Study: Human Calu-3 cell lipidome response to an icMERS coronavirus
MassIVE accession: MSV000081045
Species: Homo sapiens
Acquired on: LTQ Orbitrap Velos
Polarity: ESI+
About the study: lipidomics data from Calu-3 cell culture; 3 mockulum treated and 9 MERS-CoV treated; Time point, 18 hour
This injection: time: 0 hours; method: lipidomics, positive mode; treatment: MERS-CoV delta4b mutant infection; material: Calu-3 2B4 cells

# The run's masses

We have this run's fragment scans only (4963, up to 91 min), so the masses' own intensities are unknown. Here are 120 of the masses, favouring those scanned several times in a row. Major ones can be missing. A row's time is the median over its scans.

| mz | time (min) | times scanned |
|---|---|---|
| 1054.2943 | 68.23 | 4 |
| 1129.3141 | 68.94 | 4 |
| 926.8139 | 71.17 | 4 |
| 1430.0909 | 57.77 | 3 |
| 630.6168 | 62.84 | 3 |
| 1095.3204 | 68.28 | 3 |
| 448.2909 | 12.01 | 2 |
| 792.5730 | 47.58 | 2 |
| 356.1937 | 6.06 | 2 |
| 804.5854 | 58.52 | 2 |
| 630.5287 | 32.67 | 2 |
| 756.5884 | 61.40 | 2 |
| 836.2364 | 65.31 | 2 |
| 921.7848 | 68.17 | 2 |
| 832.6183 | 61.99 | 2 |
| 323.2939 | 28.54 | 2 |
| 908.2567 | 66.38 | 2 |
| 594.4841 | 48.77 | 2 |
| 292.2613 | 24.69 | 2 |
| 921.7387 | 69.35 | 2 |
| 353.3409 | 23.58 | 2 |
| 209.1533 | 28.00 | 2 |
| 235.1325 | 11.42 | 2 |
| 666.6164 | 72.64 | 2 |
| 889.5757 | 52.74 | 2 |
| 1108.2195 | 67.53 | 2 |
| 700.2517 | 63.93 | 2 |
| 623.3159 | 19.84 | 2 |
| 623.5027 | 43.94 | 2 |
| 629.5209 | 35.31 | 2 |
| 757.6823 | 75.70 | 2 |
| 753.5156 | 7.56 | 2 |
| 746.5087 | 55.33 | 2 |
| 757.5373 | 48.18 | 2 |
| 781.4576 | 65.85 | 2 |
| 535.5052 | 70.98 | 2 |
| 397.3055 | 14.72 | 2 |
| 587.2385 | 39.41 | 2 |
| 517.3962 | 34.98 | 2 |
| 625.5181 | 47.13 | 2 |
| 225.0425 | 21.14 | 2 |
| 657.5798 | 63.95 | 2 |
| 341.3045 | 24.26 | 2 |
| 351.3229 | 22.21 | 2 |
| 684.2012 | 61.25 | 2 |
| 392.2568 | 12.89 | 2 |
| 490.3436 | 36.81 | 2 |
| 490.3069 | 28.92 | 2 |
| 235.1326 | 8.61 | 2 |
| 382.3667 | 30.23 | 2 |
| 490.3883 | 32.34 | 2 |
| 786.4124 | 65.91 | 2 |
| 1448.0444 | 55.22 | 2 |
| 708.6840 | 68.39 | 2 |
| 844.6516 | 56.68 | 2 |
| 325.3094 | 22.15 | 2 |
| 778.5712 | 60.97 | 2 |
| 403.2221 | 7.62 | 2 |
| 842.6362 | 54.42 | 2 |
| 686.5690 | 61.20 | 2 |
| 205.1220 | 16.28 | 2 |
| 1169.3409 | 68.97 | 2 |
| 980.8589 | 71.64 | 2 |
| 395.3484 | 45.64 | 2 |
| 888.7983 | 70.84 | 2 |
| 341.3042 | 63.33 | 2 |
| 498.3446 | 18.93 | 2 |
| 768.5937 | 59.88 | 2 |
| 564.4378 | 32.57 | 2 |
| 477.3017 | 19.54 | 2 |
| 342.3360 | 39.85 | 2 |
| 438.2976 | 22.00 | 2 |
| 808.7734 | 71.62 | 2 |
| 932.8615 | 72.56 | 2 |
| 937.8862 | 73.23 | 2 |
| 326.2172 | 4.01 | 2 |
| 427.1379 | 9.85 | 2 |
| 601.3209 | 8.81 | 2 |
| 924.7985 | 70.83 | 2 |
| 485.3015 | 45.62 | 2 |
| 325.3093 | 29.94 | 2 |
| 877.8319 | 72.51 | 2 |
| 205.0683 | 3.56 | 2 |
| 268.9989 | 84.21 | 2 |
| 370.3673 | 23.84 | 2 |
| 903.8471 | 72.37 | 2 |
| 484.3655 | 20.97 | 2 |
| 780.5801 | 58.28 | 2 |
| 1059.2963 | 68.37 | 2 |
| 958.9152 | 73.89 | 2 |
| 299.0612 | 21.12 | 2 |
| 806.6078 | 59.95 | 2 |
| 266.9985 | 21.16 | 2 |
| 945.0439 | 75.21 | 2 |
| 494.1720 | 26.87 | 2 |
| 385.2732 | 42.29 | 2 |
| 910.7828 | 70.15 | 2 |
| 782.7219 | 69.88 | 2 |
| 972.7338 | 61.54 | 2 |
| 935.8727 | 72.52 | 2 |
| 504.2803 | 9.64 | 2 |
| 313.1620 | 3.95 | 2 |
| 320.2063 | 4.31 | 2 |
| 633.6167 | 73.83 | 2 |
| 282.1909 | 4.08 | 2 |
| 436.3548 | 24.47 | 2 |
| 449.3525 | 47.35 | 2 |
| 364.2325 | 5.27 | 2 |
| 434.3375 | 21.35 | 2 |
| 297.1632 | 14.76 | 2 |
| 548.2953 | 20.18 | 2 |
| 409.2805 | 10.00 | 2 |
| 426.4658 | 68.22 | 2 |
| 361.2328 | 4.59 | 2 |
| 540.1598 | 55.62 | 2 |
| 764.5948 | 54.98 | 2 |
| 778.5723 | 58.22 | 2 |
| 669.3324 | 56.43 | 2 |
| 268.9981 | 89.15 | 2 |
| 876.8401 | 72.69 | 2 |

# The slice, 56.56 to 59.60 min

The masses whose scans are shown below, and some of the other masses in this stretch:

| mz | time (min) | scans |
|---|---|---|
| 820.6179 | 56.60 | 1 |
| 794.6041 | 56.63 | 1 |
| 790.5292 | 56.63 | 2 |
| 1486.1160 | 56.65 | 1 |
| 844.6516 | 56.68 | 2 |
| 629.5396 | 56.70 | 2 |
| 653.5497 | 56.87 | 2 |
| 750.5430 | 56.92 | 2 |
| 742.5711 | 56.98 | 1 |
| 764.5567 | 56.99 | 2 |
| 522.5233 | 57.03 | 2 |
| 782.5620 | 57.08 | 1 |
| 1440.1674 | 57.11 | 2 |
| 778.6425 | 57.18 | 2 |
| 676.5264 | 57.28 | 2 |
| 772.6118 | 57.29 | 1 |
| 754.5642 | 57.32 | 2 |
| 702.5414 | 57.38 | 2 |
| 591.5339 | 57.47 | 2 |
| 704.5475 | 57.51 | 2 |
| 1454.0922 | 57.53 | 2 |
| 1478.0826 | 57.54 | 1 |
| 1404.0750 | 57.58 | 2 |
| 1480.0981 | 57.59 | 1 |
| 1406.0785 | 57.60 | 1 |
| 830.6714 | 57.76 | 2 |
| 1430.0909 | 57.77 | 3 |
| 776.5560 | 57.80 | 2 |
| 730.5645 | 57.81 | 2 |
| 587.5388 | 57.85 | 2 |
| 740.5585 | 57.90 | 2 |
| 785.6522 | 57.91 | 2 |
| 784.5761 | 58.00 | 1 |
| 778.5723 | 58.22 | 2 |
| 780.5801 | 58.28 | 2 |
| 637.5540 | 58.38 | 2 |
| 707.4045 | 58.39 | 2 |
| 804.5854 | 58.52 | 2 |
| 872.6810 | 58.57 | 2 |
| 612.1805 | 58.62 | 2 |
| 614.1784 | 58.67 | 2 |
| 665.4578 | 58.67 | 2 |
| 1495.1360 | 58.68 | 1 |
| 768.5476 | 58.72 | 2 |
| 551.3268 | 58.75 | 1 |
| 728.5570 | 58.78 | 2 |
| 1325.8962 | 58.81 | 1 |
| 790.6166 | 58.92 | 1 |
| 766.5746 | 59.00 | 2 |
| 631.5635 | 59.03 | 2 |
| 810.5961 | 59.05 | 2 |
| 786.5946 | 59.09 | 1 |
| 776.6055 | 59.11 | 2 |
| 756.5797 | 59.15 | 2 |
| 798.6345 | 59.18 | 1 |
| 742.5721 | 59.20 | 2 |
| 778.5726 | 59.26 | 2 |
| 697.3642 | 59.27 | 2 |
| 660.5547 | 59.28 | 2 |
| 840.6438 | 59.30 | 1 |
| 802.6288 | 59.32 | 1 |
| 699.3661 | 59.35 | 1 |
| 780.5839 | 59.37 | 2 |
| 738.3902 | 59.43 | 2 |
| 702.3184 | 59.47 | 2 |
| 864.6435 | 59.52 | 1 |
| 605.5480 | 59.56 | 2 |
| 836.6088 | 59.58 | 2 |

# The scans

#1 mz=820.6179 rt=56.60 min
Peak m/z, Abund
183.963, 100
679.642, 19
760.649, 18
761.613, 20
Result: Best ion formula, uncertain: C48H87NO7P+.

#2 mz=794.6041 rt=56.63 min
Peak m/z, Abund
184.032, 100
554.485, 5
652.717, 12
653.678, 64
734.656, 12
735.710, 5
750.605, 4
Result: A weak lead: PC 38:3, C46H86NO8P, [M+H-H2O]+. This scan alone may not settle the call. Confidence 0.67.

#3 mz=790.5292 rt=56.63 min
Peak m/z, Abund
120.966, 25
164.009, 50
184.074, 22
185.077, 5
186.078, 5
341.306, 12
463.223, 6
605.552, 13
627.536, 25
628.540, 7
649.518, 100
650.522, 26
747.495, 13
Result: Fragment formulas: 747.495 C41H73NaO8P+, 605.552 C39H73O4+, 463.223 C23H37NaO6P+, 341.306 C21H41O3+, 164.009 C2H8NNaO4P+. C43H78NNaO8P+; most likely C43H78NO8P as [M+Na]+. No structure assigned. Confidence 0.81. Likely class: Glycerophospholipids.

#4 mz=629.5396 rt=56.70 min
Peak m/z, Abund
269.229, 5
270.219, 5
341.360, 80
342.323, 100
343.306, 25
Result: Best ion formula, uncertain: C41H71O4+. What was isolated is the M+2 isotope of that ion.

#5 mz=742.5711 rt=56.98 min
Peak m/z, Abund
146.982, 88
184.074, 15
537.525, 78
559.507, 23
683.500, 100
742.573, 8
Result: Neutral losses: C3H9N to 683.500. Best ion formula, uncertain: C40H82NNaO7P+. Confidence 0.71.

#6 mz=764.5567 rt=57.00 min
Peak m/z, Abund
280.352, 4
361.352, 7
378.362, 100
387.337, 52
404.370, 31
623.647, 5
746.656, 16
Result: Ion formula C44H79NO7P+; adduct and structure open. This scan alone may not settle the call. Some main peaks are unassigned, so the spectrum may be mixed.

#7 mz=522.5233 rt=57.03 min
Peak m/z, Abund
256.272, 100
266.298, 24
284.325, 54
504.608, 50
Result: Best ion formula, uncertain: C34H68NO2+.

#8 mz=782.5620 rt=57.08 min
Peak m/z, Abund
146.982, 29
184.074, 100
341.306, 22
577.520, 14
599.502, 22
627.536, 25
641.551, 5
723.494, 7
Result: Best ion formula, uncertain: C42H82NNaO8P+. This scan alone may not settle the call. Confidence 0.64.

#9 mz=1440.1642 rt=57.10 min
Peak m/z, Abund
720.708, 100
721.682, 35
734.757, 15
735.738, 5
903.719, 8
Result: Best ion formula, uncertain: C80H165N2O14P2+. Another ion of the same compound would help confirm this. Some main peaks are unassigned, so the spectrum may be mixed.

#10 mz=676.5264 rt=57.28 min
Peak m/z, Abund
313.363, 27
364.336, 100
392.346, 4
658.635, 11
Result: Ion formula C37H75NO7P+; adduct and structure open. This scan alone may not settle the call.

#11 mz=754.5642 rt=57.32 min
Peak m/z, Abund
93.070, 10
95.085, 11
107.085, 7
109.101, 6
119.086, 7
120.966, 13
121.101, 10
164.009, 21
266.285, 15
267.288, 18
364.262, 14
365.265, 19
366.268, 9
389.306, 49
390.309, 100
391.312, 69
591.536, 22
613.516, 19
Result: Small ions: 121.101 C9H13+, 119.086 C9H11+, 107.085 C8H11+, 95.085 C7H11+, 93.070 C7H9+. No confident formula. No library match.

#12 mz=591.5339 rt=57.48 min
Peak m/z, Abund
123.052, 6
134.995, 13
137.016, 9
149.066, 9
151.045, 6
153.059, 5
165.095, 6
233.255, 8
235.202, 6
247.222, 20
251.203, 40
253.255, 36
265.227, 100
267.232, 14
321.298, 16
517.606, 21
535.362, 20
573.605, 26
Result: Ion formula C38H71O4+; adduct and structure open. This scan alone may not settle the call. Some main peaks are unassigned, so the spectrum may be mixed.

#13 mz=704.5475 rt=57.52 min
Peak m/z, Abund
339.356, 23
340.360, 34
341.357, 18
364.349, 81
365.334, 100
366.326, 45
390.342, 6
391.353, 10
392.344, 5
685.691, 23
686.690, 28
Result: Best ion formula, uncertain: C39H77NO7P+. What was isolated is the M+2 isotope of that ion.

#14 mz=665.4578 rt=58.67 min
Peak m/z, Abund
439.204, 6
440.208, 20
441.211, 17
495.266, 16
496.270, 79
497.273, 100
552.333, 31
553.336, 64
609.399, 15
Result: Neutral losses: C4H8 to 609.399. Best ion formula, uncertain: C42H64O4P+. What was isolated is the M+2 isotope of that ion.

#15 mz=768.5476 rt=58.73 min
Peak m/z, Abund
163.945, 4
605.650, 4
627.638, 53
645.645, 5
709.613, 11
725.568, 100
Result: Best ion formula, uncertain: C41H80NNaO8P+. This scan alone may not settle the call. Some main peaks are unassigned, so the spectrum may be mixed.

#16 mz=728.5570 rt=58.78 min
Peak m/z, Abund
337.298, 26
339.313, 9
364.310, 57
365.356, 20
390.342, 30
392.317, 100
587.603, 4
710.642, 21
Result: Best ion formula, uncertain: C41H79NO7P+. This scan alone may not settle the call. Confidence 0.74.

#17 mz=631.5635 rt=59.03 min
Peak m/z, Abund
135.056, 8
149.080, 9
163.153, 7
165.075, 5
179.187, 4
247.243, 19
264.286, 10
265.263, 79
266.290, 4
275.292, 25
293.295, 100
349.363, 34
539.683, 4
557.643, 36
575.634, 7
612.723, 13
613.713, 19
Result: Best ion formula, uncertain: C41H75O4+. This scan alone may not settle the call. Some main peaks are unassigned, so the spectrum may be mixed.

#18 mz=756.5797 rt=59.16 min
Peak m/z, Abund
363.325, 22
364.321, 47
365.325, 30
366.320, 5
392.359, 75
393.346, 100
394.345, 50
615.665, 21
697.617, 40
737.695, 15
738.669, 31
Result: Best ion formula, uncertain: C43H81NO7P+. What was isolated is the M+2 isotope of that ion.

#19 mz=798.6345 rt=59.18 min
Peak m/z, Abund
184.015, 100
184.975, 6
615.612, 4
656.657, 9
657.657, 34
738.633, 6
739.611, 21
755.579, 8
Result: Probably PC O-38:3, C46H88NO7P, as [M+H]+. This scan alone may not settle the call. Confidence 0.87.

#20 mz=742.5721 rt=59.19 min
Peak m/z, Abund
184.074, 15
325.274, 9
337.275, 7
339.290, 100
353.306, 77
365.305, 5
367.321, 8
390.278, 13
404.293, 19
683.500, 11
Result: Neutral losses: C3H9N to 683.500. Fragment formulas: 353.306 C22H41O3+, 339.290 C21H39O3+. Best ion formula, uncertain: C42H81NO7P+.

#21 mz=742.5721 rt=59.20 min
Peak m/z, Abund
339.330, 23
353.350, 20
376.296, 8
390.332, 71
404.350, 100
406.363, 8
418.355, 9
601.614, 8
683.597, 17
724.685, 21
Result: Ion formula C42H81NO7P+; adduct and structure open. This scan alone may not settle the call.

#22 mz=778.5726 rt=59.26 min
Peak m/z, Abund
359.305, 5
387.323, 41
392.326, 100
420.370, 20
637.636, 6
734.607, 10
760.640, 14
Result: Ion formula C45H81NO7P+; adduct and structure open. This scan alone may not settle the call.

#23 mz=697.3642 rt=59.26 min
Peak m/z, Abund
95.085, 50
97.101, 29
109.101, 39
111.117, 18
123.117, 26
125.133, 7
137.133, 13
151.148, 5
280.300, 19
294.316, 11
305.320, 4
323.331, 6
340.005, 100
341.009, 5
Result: Small ions: 123.117 C9H15+, 111.117 C8H15+, 109.101 C8H13+, 97.101 C7H13+, 95.085 C7H11+. No confident formula. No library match.

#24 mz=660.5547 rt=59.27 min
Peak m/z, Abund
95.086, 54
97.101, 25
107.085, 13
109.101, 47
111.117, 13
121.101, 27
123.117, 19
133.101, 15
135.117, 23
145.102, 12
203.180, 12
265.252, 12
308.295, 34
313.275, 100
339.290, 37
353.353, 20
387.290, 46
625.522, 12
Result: Neutral losses: H2O + NH3 to 625.522. Best ion formula, uncertain: C41H74NO5+. This scan alone may not settle the call. Confidence 0.70.

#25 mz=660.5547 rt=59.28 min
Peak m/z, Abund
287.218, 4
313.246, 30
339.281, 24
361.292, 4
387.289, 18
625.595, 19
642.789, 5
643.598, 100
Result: Best ion formula, uncertain: C41H74NO5+. This scan alone may not settle the call. Some main peaks are unassigned, so the spectrum may be mixed.

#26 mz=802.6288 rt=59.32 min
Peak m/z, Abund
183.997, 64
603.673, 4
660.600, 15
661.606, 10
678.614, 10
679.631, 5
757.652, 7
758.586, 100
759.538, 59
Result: Best ion formula, uncertain: C45H89NO8P+. Confidence 0.58.

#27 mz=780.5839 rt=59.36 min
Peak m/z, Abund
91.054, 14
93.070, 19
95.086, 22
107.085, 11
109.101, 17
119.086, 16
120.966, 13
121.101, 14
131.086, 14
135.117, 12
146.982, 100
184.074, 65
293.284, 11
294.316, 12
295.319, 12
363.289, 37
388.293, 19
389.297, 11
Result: Small ions: 131.086 C10H11+, 119.086 C9H11+, 109.101 C8H13+, 95.086 C7H11+, 93.070 C7H9+. No confident formula. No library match.

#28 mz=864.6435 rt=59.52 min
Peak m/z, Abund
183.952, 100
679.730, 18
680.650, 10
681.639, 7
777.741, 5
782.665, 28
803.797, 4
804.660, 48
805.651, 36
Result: Best ion formula, uncertain: C50H91NO8P+. This scan alone may not settle the call. Some main peaks are unassigned, so the spectrum may be mixed.

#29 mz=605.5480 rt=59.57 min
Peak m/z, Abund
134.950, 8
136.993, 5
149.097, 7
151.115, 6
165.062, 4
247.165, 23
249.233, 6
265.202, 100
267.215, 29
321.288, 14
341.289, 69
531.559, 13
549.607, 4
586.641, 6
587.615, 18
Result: Ion formula C39H73O4+; adduct and structure open. This scan alone may not settle the call. Some main peaks are unassigned, so the spectrum may be mixed.

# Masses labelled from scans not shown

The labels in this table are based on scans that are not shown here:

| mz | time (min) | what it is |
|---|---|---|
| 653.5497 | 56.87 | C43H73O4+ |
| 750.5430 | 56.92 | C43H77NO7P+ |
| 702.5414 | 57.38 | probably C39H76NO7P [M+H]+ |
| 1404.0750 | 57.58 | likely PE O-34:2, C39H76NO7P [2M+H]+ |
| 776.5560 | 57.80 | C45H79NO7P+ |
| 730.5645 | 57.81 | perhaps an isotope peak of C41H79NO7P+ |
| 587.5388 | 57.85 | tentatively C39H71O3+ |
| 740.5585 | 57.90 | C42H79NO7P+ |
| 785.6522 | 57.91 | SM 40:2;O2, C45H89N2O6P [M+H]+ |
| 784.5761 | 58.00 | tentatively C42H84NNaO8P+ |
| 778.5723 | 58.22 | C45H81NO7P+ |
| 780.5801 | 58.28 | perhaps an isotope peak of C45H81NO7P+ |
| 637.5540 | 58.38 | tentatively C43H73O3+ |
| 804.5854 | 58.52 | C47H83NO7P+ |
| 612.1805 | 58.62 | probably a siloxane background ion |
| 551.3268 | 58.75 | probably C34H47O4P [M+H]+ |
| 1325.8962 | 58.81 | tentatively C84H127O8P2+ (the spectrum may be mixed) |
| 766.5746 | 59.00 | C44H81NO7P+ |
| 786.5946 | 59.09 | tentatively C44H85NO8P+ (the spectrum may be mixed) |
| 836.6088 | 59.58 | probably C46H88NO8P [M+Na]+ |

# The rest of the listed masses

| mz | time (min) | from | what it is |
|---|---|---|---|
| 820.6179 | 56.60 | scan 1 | tentatively C48H87NO7P+ |
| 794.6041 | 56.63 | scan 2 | tentatively PC 38:3, C46H86NO8P [M+H-H2O]+ |
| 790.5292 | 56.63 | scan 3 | probably C43H78NO8P [M+Na]+ |
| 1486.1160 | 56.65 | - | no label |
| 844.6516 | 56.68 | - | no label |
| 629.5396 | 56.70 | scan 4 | perhaps an isotope peak of C41H71O4+ |
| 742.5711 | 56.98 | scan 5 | tentatively C40H82NNaO7P+ |
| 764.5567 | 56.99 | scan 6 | probably C44H79NO7P+ (the spectrum may be mixed) |
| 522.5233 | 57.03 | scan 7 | tentatively C34H68NO2+ |
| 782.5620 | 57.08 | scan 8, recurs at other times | tentatively C42H82NNaO8P+ (perhaps background, or a peak's tail) |
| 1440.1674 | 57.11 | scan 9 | tentatively C80H165N2O14P2+ (the spectrum may be mixed) |
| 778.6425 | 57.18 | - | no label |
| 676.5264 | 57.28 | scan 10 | probably C37H75NO7P+ |
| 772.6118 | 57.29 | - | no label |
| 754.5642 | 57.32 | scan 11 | no label |
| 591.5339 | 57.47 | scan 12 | probably C38H71O4+ (the spectrum may be mixed) |
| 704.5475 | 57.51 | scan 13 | perhaps an isotope peak of C39H77NO7P+ |
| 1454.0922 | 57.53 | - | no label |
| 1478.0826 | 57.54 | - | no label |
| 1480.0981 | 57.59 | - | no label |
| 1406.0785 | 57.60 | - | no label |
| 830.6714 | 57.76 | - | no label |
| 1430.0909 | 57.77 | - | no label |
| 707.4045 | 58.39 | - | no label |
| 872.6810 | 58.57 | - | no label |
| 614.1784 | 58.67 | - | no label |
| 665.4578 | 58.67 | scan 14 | perhaps an isotope peak of C42H64O4P+ |
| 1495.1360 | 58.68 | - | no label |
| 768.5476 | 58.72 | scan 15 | tentatively C41H80NNaO8P+ (the spectrum may be mixed) |
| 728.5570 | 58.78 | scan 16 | tentatively C41H79NO7P+ |
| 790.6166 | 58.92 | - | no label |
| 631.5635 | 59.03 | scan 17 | tentatively C41H75O4+ (the spectrum may be mixed) |
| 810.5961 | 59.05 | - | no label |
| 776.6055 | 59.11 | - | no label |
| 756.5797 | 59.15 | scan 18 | perhaps an isotope peak of C43H81NO7P+ |
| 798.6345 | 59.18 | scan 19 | likely PC O-38:3, C46H88NO7P [M+H]+ |
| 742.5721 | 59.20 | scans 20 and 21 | tentatively C42H81NO7P+ |
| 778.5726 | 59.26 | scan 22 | probably C45H81NO7P+ |
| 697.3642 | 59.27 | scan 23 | no label |
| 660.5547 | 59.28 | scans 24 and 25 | tentatively C41H74NO5+ |
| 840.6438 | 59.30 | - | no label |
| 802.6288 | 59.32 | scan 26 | tentatively C45H89NO8P+ |
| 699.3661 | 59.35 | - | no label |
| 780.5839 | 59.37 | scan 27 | no label |
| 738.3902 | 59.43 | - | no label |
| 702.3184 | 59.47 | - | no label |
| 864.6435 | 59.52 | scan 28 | tentatively C50H91NO8P+ (the spectrum may be mixed) |
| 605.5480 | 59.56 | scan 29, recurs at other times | probably C39H73O4+ (the spectrum may be mixed) (perhaps background, or a peak's tail) |